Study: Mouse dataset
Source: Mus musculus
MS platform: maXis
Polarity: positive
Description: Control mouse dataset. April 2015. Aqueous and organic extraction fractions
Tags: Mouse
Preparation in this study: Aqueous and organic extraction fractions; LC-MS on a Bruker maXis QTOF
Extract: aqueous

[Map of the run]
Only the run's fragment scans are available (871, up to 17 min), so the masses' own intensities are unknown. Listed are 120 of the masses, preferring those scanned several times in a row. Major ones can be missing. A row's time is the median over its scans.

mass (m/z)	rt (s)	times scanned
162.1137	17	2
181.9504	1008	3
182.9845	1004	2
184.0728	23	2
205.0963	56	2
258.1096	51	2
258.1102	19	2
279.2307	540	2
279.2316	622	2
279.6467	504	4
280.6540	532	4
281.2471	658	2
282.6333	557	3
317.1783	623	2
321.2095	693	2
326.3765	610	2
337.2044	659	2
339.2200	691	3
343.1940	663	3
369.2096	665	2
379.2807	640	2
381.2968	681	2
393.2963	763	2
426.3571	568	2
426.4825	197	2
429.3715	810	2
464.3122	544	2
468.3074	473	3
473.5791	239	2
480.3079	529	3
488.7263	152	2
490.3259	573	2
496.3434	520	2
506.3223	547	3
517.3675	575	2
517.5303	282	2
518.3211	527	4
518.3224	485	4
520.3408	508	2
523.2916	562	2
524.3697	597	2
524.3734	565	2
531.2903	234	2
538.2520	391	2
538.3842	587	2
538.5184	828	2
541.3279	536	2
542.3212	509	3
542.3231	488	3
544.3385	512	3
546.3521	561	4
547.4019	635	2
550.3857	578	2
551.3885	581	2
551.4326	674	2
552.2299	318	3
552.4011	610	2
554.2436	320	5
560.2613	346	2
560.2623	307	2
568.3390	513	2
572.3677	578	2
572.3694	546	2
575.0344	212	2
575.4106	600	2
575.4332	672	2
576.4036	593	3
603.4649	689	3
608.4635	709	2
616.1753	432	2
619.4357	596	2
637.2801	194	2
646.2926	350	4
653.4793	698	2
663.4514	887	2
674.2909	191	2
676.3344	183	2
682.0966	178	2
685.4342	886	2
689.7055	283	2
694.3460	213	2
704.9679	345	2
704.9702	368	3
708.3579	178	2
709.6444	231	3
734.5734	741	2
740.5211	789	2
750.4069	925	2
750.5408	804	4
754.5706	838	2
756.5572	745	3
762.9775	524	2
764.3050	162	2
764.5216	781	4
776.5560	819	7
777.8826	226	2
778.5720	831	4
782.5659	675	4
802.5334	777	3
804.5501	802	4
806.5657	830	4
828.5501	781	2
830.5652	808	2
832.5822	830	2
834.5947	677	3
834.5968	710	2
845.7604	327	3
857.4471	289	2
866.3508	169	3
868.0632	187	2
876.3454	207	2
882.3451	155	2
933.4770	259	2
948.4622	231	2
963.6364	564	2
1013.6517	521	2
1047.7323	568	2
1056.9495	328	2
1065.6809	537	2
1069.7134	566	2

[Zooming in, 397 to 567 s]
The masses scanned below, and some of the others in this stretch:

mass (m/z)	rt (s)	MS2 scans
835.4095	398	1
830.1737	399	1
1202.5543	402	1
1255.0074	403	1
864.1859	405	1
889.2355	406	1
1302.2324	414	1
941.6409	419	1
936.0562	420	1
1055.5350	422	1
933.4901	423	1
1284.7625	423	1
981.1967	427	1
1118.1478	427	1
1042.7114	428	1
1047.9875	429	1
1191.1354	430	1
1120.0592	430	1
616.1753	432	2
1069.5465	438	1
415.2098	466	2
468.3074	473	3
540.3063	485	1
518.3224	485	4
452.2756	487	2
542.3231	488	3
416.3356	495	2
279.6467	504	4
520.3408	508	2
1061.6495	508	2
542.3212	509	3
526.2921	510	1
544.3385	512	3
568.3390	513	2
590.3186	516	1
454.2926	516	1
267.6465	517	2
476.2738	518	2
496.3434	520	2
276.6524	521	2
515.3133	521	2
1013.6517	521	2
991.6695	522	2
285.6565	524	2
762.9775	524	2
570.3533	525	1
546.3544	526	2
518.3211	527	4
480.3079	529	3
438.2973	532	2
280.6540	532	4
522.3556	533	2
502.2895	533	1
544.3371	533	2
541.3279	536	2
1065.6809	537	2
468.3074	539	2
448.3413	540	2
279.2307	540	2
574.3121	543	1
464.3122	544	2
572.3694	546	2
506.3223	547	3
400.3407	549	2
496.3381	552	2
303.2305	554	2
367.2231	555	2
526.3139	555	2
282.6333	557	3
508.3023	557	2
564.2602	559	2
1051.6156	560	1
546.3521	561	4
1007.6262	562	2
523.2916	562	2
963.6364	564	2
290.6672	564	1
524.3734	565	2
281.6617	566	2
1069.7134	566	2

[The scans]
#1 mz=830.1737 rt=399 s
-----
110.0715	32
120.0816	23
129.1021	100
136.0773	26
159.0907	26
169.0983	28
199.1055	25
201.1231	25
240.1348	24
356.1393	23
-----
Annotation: Low-mass fragments fit 120.0816 C8H10N+.

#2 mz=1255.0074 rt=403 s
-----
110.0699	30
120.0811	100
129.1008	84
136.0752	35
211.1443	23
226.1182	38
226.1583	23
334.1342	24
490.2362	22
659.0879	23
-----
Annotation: Low-mass fragments fit 120.0811 C8H10N+.

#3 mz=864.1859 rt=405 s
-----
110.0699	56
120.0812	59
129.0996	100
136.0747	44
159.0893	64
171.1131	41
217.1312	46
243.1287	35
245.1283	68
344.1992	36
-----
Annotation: Low-mass fragments fit 120.0812 C8H10N+.

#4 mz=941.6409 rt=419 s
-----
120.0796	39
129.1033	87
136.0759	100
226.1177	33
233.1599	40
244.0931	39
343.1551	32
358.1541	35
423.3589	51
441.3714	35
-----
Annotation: Low-mass fragments fit 129.1033 C6H13N2O+.

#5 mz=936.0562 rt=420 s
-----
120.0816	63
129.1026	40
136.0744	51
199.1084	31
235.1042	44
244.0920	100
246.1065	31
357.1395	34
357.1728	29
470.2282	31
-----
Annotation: Low-mass fragments fit 120.0816 C8H10N+.

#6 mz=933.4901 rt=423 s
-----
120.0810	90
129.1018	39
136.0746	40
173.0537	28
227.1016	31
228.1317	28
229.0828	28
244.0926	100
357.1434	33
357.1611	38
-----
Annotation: Low-mass fragments fit 120.0810 C8H10N+.

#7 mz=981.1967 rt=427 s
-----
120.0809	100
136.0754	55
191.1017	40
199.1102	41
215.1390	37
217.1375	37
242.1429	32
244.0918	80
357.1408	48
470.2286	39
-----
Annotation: Low-mass fragments fit 120.0809 C8H10N+.

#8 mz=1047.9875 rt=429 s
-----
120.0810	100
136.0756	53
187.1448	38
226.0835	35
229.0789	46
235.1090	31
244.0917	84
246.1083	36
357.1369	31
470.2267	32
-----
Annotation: Low-mass fragments fit 120.0810 C8H10N+.

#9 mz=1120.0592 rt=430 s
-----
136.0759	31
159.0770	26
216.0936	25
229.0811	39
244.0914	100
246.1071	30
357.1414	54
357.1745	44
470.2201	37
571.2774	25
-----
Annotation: Unknown.

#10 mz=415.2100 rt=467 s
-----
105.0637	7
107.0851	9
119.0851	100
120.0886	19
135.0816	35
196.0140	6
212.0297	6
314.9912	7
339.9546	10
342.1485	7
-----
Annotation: Ion C22H32NaO6+, likely [M+Na]+ of C22H32O6; structure open. (p = 0.82).
Candidates for C22H32O6 [M+Na]+, with the chance of each:
CC(=O)OC1(C)C(OC(=O)C2(C)OC2C)CCC2(C)CC(=O)C(=C(C)C)CC21 45%
other 55%
Peak formulas, by exact mass:
107.0851: C8H11+
119.0851: C9H11+
135.0816: C9H11O+

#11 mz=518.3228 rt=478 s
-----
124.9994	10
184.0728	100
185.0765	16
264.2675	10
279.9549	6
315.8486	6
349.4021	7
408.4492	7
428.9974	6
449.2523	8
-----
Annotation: Tentatively the lipid LPC 18:3 (C26H48NO7P, [M+H]+). (p = 0.56).
Peak formulas, by exact mass:
124.9994: C2H6O4P+
184.0728: C5H15NO4P+
264.2675: C18H34N+

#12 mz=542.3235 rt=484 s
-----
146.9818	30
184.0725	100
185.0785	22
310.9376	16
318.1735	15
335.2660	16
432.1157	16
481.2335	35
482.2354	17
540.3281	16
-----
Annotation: Ion formula probably C28H49NO7P+. Some main peaks are unassigned, so the spectrum may be mixed.

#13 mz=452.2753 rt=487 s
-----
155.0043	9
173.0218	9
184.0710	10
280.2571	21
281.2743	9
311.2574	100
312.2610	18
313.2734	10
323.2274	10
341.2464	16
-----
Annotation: Ion formula C21H43NO7P+; adduct and structure open. (p = 0.97). Class: Glycerophospholipids.
Peak formulas, by exact mass:
311.2574: C19H35O3+
313.2734: C19H37O3+
341.2464: C16H38O5P+

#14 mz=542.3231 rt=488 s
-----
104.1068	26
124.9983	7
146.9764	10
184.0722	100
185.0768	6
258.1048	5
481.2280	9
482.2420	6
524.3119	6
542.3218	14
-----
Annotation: Likely the lipid LPC 20:5 (C28H48NO7P, [M+H]+). (p = 0.76).
Peak formulas, by exact mass:
104.1068: C5H14NO+
124.9983: C2H6O4P+
184.0722: C5H15NO4P+
524.3119: C28H47NO6P+ loss of H2O
542.3218: C28H49NO7P+ (precursor)

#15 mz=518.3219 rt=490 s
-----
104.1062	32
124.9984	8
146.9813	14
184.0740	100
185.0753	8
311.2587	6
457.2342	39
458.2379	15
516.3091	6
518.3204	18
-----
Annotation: Ion C26H49NO7P+, likely [M+H]+ of C26H48NO7P; structure open. (p = 0.81).
Peak formulas, by exact mass:
104.1062: C5H14NO+
124.9984: C2H6O4P+
311.2587: C19H35O3+
518.3204: C26H49NO7P+ (precursor)

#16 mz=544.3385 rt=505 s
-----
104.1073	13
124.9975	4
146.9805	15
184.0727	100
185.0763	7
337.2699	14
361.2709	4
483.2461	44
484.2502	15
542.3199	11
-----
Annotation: Likely the lipid LPC 20:4 (C28H50NO7P, [M+H]+). (p = 0.71).
Peak formulas, by exact mass:
104.1073: C5H14NO+
184.0727: C5H15NO4P+

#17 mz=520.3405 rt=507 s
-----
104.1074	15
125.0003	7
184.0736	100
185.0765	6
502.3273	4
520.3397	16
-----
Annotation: LPC 18:2, C26H50NO7P, [M+H]+; lysophosphatidylcholine by its class-specific fragments.
Peak formulas, by exact mass:
104.1074: C5H14NO+
125.0003: C2H6O4P+
184.0736: C5H15NO4P+
520.3397: C26H51NO7P+ (precursor)

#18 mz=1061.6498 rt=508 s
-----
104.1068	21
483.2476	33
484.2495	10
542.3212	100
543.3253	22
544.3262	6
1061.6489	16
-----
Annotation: Appears at about the same time as scan 17, and together they fit one molecule, C26H50NO7P, as [M+H]+ there and [2M+Na]+ here. That would make the ion C52H100N2NaO14P2+.

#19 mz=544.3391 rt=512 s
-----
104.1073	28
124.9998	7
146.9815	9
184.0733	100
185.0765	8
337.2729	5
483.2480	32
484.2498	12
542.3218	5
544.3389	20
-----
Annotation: Likely the lipid LPC 20:4 (C28H50NO7P, [M+H]+). (p = 0.73).
Peak formulas, by exact mass:
104.1073: C5H14NO+
124.9998: C2H6O4P+
184.0733: C5H15NO4P+
337.2729: C21H37O3+
544.3389: C28H51NO7P+ (precursor)

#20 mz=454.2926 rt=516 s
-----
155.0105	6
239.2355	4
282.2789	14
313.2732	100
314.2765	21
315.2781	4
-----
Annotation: LPE 16:0, C21H44NO7P, [M+H]+; lysophosphatidylethanolamine by its class-specific fragments.
Peak formulas, by exact mass:
155.0105: C3H8O5P+
282.2789: C18H36NO+
313.2732: C19H37O3+

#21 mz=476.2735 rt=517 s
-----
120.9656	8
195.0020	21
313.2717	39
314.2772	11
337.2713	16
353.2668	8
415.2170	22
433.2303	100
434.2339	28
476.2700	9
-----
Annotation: Appears at about the same time as scan 20, and together they fit one molecule, C21H44NO7P, as [M+H]+ there and [M+Na]+ here. Tentative: LPE 16:0 (C21H44NO7P, [M+Na]+). Branching and the place of the chain on the backbone are not determined.
Peak formulas, by exact mass:
195.0020: C3H9NaO6P+
313.2717: C19H37O3+
353.2668: C19H38NaO4+
433.2303: C19H39NaO7P+ loss of C2H5N
476.2700: C21H44NNaO7P+ (precursor)

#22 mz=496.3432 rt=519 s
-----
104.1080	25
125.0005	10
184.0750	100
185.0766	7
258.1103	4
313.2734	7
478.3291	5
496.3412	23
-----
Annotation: Lipid LPC 16:0 (C24H50NO7P, [M+H]+), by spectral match.
Peak formulas, by exact mass:
104.1080: C5H14NO+
125.0005: C2H6O4P+
313.2734: C19H37O3+
478.3291: C24H49NO6P+ loss of H2O
496.3412: C24H51NO7P+ (precursor)

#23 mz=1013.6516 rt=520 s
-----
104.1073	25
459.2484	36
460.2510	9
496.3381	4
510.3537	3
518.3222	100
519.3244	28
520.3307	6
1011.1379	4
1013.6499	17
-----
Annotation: Ion formula C48H100N2NaO14P2+; adduct and structure open. (p = 0.99). Class: Glycerophospholipids.
Peak formulas, by exact mass:
104.1073: C5H14NO+

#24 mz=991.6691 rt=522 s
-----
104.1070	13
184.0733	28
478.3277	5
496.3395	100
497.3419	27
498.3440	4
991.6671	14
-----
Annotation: Ion formula C48H101N2O14P2+; adduct and structure open. (p = 0.98). Class: Glycerophospholipids.
Peak formulas, by exact mass:
104.1070: C5H14NO+
184.0733: C5H15NO4P+
991.6671: C48H101N2O14P2+ (precursor)

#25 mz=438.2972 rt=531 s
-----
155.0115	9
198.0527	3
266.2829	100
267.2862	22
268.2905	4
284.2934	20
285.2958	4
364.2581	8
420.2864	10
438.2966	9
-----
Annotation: C21H44NO6P, [M+H]+: LPE O-16:1 or an isomer (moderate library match). Double-bond position and branching are not determined.
Peak formulas, by exact mass:
198.0527: C5H13NO5P+
266.2829: C18H36N+
284.2934: C18H38NO+
364.2581: C18H39NO4P+ loss of C3H6O2
420.2864: C21H43NO5P+ loss of H2O
438.2966: C21H45NO6P+ (precursor)

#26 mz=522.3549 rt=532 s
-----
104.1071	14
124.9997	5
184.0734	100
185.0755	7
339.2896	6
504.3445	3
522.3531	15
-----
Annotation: Fragments are those of a lysophosphatidylcholine. Mass fits LPC 18:1, C26H52NO7P, as [M+H]+.
Peak formulas, by exact mass:
104.1071: C5H14NO+
124.9997: C2H6O4P+
184.0734: C5H15NO4P+
339.2896: C21H39O3+
522.3531: C26H53NO7P+ (precursor)

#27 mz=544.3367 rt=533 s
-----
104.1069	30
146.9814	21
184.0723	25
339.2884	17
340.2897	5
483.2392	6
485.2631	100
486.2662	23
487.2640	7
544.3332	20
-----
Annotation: Comes out with scan 26, and together they fit one molecule, C26H52NO7P, as [M+H]+ there and [M+Na]+ here. That would make the ion C26H52NNaO7P+.
Peak formulas, by exact mass:
104.1069: C5H14NO+
146.9814: C2H5NaO4P+
485.2631: C23H43NaO7P+ loss of C3H9N
544.3332: C26H52NNaO7P+ (precursor)

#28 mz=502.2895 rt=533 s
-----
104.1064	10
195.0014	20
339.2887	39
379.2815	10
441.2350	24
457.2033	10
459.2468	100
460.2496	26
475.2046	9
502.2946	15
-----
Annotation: Level 3: C23H46NO7P | [M+Na]+ | LPE 18:1 or isomer. Double-bond position and branching are not determined.
Peak formulas, by exact mass:
195.0014: C3H9NaO6P+
379.2815: C21H40NaO4+
441.2350: C21H39NaO6P+ loss of C2H7NO
459.2468: C21H41NaO7P+ loss of C2H5N
502.2946: C23H46NNaO7P+ (precursor)

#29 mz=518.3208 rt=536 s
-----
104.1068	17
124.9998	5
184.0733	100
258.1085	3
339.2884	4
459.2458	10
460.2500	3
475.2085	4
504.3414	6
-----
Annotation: Ion formula C24H50NNaO7P+; adduct and structure open. (p = 1.00). Class: Glycerophospholipids.
Peak formulas, by exact mass:
104.1068: C5H14NO+
459.2458: C21H41NaO7P+ loss of C3H9N

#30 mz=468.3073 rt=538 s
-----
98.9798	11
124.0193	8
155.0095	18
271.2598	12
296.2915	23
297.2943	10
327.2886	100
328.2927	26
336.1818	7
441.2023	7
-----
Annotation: Level 3: LPE 17:0 | C22H46NO7P | [M+H]+.
Peak formulas, by exact mass:
155.0095: C3H8O5P+
327.2886: C20H39O3+

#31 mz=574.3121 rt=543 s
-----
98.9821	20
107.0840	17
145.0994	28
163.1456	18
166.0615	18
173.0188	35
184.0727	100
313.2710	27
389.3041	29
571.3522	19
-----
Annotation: Ion formula probably C26H50NNaO9P+. This ion alone may not settle the call. (p = 0.85).
Peak formulas, by exact mass:
313.2710: C19H37O3+

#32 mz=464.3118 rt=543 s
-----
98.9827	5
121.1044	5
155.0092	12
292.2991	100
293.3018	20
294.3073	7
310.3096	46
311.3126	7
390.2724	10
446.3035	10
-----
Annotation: Ion C23H47NO6P+, likely [M+H]+ of C23H46NO6P; structure open. (p = 0.94).
Candidates for C23H46NO6P [M+H]+, with the chance of each:
CCCCCC=CCC=CCCCCCCCCNCCOP(=O)(O)OCC(O)CO (in silico) 14%
other 86%
Peak formulas, by exact mass:
98.9827: H4O4P+
155.0092: C3H8O5P+
292.2991: C20H38N+
310.3096: C20H40NO+
446.3035: C23H45NO5P+ loss of H2O

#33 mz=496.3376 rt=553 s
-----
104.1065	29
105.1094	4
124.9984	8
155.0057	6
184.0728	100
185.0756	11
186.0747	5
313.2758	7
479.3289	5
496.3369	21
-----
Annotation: lysophosphatidylcholine; LPC 16:0; C24H50NO7P; [M+H]+.
Peak formulas, by exact mass:
104.1065: C5H14NO+
124.9984: C2H6O4P+
184.0728: C5H15NO4P+
496.3369: C24H51NO7P+ (precursor)

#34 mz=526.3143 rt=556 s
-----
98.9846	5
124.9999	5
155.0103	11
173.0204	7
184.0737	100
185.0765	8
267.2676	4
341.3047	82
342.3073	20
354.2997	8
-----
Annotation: Tentatively the lipid LPS 18:0 (C24H48NO9P, [M+H]+). (p = 0.58).
Peak formulas, by exact mass:
98.9846: H4O4P+
124.9999: C2H6O4P+
155.0103: C3H8O5P+
173.0204: C3H10O6P+
184.0737: C5H15NO4P+
341.3047: C21H41O3+
354.2997: C21H40NO3+

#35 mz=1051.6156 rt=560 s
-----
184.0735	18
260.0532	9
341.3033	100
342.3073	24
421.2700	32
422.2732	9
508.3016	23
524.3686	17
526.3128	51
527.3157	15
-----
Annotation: Appears at about the same time as scan 34, and together they fit one molecule, C24H48NO9P, as [M+H]+ there and [2M+H]+ here. That would make the ion C48H97N2O18P2+.
Peak formulas, by exact mass:
184.0735: C5H15NO4P+
341.3033: C21H41O3+

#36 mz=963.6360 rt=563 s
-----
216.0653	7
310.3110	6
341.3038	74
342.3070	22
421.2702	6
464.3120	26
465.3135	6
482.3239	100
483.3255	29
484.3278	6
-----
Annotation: Ion formula C46H97N2O14P2+; adduct and structure open. (p = 0.95).
Peak formulas, by exact mass:
216.0653: C12H10NO3+
310.3110: C20H40NO+
341.3038: C21H41O3+

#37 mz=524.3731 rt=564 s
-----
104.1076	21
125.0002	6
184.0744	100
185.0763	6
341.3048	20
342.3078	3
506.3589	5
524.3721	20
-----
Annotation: Lipid: LPC 18:0 (C26H54NO7P, [M+H]+).
Peak formulas, by exact mass:
104.1076: C5H14NO+
125.0002: C2H6O4P+
341.3048: C21H41O3+
506.3589: C26H53NO6P+ loss of H2O
524.3721: C26H55NO7P+ (precursor)

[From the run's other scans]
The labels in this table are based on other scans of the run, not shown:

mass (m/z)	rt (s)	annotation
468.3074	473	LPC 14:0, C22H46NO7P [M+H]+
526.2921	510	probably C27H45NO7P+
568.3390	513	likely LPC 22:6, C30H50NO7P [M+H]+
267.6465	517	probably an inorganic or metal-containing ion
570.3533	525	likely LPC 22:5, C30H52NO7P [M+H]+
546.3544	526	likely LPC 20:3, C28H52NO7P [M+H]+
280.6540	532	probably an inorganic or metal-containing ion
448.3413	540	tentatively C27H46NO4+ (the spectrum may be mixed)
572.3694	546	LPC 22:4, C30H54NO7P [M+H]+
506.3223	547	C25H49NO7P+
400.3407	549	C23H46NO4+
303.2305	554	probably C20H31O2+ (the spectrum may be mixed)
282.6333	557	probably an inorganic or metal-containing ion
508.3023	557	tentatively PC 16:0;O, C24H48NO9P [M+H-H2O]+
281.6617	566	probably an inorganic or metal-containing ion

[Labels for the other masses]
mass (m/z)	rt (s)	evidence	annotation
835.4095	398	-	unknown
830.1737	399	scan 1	unknown
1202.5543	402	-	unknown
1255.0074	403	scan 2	unknown
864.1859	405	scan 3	unknown
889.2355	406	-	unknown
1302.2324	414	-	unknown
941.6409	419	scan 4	unknown
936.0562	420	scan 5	unknown
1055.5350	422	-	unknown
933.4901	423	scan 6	unknown
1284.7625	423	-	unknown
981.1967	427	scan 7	unknown
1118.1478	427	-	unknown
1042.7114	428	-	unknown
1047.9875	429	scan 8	unknown
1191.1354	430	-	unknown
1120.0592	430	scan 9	unknown
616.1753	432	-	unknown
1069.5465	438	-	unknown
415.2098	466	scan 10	probably C22H32O6 [M+Na]+
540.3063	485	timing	probably [M+Na]+ of the molecule that gives 518.3224 (tentatively LPC 18:3)
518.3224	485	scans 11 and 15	tentatively LPC 18:3, C26H48NO7P [M+H]+
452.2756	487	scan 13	C21H43NO7P+
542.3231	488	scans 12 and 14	likely LPC 20:5, C28H48NO7P [M+H]+
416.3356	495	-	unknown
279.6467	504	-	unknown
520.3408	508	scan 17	LPC 18:2, C26H50NO7P [M+H]+
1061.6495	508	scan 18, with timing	probably [2M+Na]+ of the molecule that gives 520.3408 (LPC 18:2)
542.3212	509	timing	probably [M+Na]+ of the molecule that gives 520.3408 (LPC 18:2)
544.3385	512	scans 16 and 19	likely LPC 20:4, C28H50NO7P [M+H]+
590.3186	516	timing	probably [M+Na]+ of the molecule that gives 568.3390 (likely LPC 22:6)
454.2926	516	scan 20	LPE 16:0, C21H44NO7P [M+H]+
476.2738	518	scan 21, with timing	probably [M+Na]+ of the molecule that gives 454.2926 (LPE 16:0)
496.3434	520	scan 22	putatively LPC 16:0, C24H50NO7P [M+H]+
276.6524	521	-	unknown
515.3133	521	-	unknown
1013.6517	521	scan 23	C48H100N2NaO14P2+
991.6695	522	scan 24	C48H101N2O14P2+
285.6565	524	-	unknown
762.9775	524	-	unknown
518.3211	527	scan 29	C24H50NNaO7P+
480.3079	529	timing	probably [M+H]+ of the molecule that gives 502.2895 (tentatively LPE 18:1 or an isomer)
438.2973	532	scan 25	tentatively LPE O-16:1 or an isomer, C21H44NO6P [M+H]+
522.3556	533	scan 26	LPC 18:1, C26H52NO7P [M+H]+
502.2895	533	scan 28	tentatively LPE 18:1 or an isomer, C23H46NO7P [M+Na]+
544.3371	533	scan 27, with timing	probably [M+Na]+ of the molecule that gives 522.3556 (LPC 18:1)
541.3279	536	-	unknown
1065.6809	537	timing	probably [2M+Na]+ of the molecule that gives 522.3556 (LPC 18:1)
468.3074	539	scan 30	LPE 17:0, C22H46NO7P [M+H]+
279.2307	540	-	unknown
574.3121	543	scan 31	tentatively C26H50NNaO9P+
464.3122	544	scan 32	probably C23H46NO6P [M+H]+
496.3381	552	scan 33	LPC 16:0, C24H50NO7P [M+H]+
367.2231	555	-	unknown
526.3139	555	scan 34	tentatively LPS 18:0, C24H48NO9P [M+H]+
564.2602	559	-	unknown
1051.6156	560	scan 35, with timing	probably [2M+H]+ of the molecule that gives 526.3139 (tentatively LPS 18:0)
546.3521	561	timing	probably [M+Na]+ of the molecule that gives 524.3734 (LPC 18:0)
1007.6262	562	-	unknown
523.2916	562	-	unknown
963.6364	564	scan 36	C46H97N2O14P2+
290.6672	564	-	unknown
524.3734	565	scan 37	LPC 18:0, C26H54NO7P [M+H]+
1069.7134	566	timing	probably [2M+Na]+ of the molecule that gives 524.3734 (LPC 18:0)

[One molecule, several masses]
- At 485 s, 2 masses probably come from one molecule, tentatively LPC 18:3 (C26H48NO7P): 518.3224 [M+H]+ and 540.3063 [M+Na]+.
- At 508 s, 3 masses probably come from one molecule, LPC 18:2 (C26H50NO7P): 520.3408 [M+H]+, 542.3212 [M+Na]+ and 1061.6495 [2M+Na]+.
- At 513 s, 2 masses probably come from one molecule, likely LPC 22:6 (C30H50NO7P): 568.3390 [M+H]+ and 590.3186 [M+Na]+.
- At 516 s, 2 masses probably come from one molecule, LPE 16:0 (C21H44NO7P): 454.2926 [M+H]+ and 476.2738 [M+Na]+.
- At 533 s, 3 masses probably come from one molecule, LPC 18:1 (C26H52NO7P): 522.3556 [M+H]+, 544.3371 [M+Na]+ and 1065.6809 [2M+Na]+.
- At 533 s, 2 masses probably come from one molecule, tentatively LPE 18:1 or an isomer (C23H46NO7P): 502.2895 [M+Na]+ and 480.3079 [M+H]+.
- At 555 s, 2 masses probably come from one molecule, tentatively LPS 18:0 (C24H48NO9P): 526.3139 [M+H]+ and 1051.6156 [2M+H]+.
- At 565 s, 3 masses probably come from one molecule, LPC 18:0 (C26H54NO7P): 524.3734 [M+H]+, 546.3521 [M+Na]+ and 1069.7134 [2M+Na]+.